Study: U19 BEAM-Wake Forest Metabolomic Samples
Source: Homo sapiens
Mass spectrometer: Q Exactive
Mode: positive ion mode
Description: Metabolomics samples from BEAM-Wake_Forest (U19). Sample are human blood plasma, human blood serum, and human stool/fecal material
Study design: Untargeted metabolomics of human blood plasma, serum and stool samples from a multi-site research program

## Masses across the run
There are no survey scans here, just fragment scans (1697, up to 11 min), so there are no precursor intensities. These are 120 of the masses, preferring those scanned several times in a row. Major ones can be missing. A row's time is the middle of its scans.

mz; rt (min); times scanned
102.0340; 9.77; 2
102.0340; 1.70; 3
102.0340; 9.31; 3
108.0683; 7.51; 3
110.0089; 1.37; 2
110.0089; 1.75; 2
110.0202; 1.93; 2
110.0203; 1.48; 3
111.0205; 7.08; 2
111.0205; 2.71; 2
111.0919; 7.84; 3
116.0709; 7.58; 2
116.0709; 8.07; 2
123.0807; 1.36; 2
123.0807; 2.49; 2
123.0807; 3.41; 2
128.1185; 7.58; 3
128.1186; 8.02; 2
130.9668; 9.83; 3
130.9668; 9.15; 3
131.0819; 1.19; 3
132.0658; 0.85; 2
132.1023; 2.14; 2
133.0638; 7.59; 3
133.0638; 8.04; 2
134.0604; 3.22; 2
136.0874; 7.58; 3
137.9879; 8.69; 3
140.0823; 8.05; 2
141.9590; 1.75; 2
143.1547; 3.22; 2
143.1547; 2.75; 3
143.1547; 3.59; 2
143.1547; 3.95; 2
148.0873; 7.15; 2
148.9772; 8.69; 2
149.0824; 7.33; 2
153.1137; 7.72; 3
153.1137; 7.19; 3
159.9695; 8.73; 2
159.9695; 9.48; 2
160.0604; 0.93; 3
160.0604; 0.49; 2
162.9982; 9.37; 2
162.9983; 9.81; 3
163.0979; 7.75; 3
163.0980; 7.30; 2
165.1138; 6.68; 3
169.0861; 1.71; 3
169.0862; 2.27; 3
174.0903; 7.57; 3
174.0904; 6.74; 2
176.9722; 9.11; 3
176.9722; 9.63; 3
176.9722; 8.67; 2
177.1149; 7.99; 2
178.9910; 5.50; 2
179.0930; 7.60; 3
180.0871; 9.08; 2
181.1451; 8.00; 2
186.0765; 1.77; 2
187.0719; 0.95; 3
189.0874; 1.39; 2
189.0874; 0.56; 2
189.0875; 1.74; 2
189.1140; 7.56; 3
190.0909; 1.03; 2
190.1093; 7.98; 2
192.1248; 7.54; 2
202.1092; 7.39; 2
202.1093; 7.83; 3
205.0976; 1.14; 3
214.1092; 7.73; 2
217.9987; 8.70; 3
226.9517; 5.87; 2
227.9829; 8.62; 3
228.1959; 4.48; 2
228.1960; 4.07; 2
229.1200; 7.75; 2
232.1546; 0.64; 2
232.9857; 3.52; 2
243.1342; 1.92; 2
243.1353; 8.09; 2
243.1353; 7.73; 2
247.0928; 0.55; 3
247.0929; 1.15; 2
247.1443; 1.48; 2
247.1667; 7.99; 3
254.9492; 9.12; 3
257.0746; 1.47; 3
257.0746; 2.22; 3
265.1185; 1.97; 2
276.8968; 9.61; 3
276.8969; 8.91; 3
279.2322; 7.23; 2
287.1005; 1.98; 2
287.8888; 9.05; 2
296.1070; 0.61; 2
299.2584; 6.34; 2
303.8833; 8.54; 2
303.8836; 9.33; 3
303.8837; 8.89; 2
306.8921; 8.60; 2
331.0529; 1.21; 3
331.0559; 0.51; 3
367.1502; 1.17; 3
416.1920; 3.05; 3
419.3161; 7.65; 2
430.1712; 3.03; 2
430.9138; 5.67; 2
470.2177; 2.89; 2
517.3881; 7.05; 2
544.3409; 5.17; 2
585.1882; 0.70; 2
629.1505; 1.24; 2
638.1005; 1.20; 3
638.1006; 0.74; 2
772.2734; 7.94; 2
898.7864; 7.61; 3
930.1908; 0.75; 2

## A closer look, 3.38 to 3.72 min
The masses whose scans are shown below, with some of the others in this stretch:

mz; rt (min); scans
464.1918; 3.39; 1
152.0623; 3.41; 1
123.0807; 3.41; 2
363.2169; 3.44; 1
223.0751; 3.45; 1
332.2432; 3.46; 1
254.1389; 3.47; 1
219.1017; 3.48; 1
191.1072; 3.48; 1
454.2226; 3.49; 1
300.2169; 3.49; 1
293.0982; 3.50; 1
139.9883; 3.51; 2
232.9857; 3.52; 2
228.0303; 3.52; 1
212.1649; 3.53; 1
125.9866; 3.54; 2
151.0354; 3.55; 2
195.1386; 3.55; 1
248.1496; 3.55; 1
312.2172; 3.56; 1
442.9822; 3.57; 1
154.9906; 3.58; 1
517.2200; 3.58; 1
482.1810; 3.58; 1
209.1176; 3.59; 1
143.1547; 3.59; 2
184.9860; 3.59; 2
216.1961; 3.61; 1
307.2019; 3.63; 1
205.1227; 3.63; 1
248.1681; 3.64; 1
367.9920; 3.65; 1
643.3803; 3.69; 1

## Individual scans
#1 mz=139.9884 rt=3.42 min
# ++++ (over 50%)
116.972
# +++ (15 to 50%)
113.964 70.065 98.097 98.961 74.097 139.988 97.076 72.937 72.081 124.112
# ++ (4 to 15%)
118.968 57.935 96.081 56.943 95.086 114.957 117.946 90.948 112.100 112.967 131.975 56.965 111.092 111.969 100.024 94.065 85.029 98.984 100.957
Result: Likely inorganic or metal-containing ion. Confidence 0.80.

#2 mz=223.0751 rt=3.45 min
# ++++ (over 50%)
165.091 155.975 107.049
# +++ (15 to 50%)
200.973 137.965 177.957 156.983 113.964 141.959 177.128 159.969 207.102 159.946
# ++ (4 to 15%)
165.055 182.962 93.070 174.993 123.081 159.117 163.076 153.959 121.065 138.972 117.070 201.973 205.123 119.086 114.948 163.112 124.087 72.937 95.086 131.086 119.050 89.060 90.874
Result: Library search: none. Formula: undetermined. Small ions: 121.065 C8H9O+, 119.086 C9H11+, 117.070 C9H9+, 107.049 C7H7O+, 95.086 C7H11+.

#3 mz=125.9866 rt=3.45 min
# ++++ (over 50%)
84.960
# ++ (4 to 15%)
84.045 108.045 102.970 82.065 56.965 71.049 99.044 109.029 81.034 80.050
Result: Reads as calcium adduct ion (CaC3H4NO2+). Confidence 0.65.

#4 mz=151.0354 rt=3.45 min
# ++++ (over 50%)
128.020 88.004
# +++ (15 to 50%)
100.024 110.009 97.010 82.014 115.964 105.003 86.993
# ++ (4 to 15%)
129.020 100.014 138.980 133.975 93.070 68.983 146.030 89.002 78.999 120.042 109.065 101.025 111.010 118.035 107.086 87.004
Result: Reads as magnesium adduct ion (MgC5H7N2O2+). A better scan would help confirm this. Confidence 0.77.

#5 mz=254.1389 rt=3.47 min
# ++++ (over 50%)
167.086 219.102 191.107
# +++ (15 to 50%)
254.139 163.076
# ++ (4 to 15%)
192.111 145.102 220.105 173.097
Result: Ion formula C13H20NO4+; adduct and structure open. Confidence 1.00. Class: Phenylpropanoic acids.
Assigned peaks: 145.102 = C11H13+ (loss of C2H7NO4); 163.076 = C10H11O2+ (loss of C3H9NO2); 173.097 = C12H13O+; 191.107 = C12H15O2+ (loss of CH5NO2); 219.102 = C13H15O3+ (loss of H2O + NH3); 254.139 = C13H20NO4+ precursor

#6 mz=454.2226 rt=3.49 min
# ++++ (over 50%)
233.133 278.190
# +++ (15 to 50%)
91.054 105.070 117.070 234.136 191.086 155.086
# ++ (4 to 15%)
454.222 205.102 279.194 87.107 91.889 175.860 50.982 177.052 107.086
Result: [M+H]+ of C26H31NO6, probably C[N+](C)(CCC=C1c2ccccc2CCc2ccccc21)C1OC(C(=O)[O-])C(O)C(O)C1O. Confidence 0.76.
Assigned peaks: 91.054 = C7H7+ benzyl/tropylium; 105.070 = C8H9+; 107.086 = C8H11+; 117.070 = C9H9+; 155.086 = C12H11+; 191.086 = C15H11+; 205.102 = C16H13+ (*C=C1c2ccccc2CCc2ccccc21); 233.133 = C18H17+ (*CCC=C1c2ccccc2CCc2ccccc21); 278.190 = C20H24N+ (loss of C6H8O6); 454.222 = C26H32NO6+ precursor
Candidates for C26H31NO6 [M+H]+, with the chance of each: C[N+](C)(CCC=C1c2ccccc2CCc2ccccc21)C1OC(C(=O)[O-])C(O)C(O)C1O 0.76; other 0.24

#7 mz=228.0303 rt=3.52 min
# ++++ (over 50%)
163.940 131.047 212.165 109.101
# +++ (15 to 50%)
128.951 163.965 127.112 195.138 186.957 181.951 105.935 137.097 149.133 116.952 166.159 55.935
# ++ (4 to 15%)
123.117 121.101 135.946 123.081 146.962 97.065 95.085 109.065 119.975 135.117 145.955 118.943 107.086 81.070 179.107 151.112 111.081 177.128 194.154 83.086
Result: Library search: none. Formula: undetermined.

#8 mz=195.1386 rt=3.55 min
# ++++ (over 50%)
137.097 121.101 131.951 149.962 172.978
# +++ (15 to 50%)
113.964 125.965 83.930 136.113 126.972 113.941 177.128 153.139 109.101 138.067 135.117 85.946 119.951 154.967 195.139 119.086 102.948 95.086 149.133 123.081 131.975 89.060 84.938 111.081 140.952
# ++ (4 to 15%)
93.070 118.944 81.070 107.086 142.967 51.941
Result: Likely formula C12H18O2 ([M+H]+, ion C12H19O2+). Much of the strong signal is not assigned to this ion.

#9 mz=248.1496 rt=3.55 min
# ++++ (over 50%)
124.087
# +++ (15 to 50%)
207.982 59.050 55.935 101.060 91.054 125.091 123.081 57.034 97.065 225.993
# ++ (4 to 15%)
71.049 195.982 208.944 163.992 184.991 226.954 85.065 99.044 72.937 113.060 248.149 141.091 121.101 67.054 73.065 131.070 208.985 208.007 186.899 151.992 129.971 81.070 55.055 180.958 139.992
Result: Ion formula probably C11H22NO5+. A better scan would help confirm this.

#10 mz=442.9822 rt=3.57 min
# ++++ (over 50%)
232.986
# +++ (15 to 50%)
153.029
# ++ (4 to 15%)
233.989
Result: Likely inorganic or metal-containing ion. Confidence 0.80.

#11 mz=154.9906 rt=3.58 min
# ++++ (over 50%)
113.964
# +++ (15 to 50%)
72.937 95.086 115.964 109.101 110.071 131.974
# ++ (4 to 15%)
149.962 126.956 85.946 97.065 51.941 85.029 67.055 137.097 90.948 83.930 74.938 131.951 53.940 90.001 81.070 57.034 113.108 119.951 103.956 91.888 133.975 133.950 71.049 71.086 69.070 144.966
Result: Likely inorganic or metal-containing ion. Confidence 0.80.

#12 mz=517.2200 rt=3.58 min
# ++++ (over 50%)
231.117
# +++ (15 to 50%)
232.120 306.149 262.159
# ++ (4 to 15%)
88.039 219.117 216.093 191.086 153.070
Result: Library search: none. Formula: undetermined. Small ions: 88.039 C3H6NO2+.

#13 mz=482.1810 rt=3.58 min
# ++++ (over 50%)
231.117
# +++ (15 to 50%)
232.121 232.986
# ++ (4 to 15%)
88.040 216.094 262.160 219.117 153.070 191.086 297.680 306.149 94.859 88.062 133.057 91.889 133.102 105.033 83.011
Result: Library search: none. Formula: undetermined. Small ions: 153.070 C12H9+, 88.040 C3H6NO2+.

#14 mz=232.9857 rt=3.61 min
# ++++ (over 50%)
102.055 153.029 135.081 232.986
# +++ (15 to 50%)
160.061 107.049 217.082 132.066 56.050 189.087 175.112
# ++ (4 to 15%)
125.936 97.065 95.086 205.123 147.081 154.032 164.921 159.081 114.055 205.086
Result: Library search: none. Formula: undetermined. Neutral losses: SO3 to 153.029.

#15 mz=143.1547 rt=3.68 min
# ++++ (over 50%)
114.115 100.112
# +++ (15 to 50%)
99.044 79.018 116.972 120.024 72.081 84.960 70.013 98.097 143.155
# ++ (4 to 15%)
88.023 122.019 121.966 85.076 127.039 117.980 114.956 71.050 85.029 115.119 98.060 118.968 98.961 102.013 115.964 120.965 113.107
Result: Likely formula C8H18N2 ([M+H]+, ion C8H19N2+). Confidence 0.85.
Assigned peaks: 72.081 = C4H10N+ (loss of C4H9N); 85.076 = C4H9N2+ (loss of C4H10); 98.097 = C6H12N+ (loss of C2H7N); 100.112 = C6H14N+ (loss of C2H5N); 113.107 = C6H13N2+ (loss of C2H6); 143.155 = C8H19N2+ precursor

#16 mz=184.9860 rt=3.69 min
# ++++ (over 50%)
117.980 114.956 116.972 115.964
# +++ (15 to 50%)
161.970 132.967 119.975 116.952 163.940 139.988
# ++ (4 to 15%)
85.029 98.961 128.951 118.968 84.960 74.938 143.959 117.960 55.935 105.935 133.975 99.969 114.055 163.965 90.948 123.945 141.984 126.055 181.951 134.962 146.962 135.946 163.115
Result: Likely inorganic or metal-containing ion. Confidence 0.80.

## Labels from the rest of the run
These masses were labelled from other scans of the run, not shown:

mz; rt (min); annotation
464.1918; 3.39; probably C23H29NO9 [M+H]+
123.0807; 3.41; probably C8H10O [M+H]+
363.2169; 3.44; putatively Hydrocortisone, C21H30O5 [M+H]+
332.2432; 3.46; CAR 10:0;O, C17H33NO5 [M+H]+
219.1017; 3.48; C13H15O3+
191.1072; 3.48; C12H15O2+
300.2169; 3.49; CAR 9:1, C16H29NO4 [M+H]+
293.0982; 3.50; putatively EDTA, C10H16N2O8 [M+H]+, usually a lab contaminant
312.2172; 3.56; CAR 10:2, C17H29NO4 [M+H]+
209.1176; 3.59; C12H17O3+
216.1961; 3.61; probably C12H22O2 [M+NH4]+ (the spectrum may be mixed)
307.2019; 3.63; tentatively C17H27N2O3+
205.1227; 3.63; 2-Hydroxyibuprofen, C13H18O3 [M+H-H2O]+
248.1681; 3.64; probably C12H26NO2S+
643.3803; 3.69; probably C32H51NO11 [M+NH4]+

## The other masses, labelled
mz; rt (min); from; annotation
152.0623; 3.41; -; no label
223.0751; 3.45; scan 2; no label
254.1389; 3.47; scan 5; C13H20NO4+
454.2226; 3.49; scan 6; likely C[N+](C)(CCC=C1c2ccccc2CCc2ccccc21)C1OC(C(=O)[O-])C(O)C(O)C1O, C26H31NO6 [M+H]+
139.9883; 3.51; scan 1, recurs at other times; probably an inorganic or metal-containing ion (perhaps background, or a peak's tail)
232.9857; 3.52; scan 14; no label
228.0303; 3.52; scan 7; no label
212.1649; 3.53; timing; probably [M+NH4]+ of the molecule that gives 195.1386 (C12H18O2)
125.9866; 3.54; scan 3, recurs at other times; probably a calcium adduct ion (perhaps background, or a peak's tail)
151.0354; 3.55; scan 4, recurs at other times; probably a magnesium adduct ion (perhaps background, or a peak's tail)
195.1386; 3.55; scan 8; probably C12H18O2 [M+H]+ (the spectrum may be mixed)
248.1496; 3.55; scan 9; tentatively C11H22NO5+
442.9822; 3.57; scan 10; probably an inorganic or metal-containing ion
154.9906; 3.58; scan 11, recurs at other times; probably an inorganic or metal-containing ion (perhaps background, or a peak's tail)
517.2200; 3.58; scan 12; no label
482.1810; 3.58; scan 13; no label
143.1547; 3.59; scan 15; probably C8H18N2 [M+H]+
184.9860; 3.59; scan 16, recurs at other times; probably an inorganic or metal-containing ion (perhaps background, or a peak's tail)
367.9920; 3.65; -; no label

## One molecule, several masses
- At 3.55 min, 2 masses probably come from one molecule, C12H18O2: 195.1386 [M+H]+ and 212.1649 [M+NH4]+.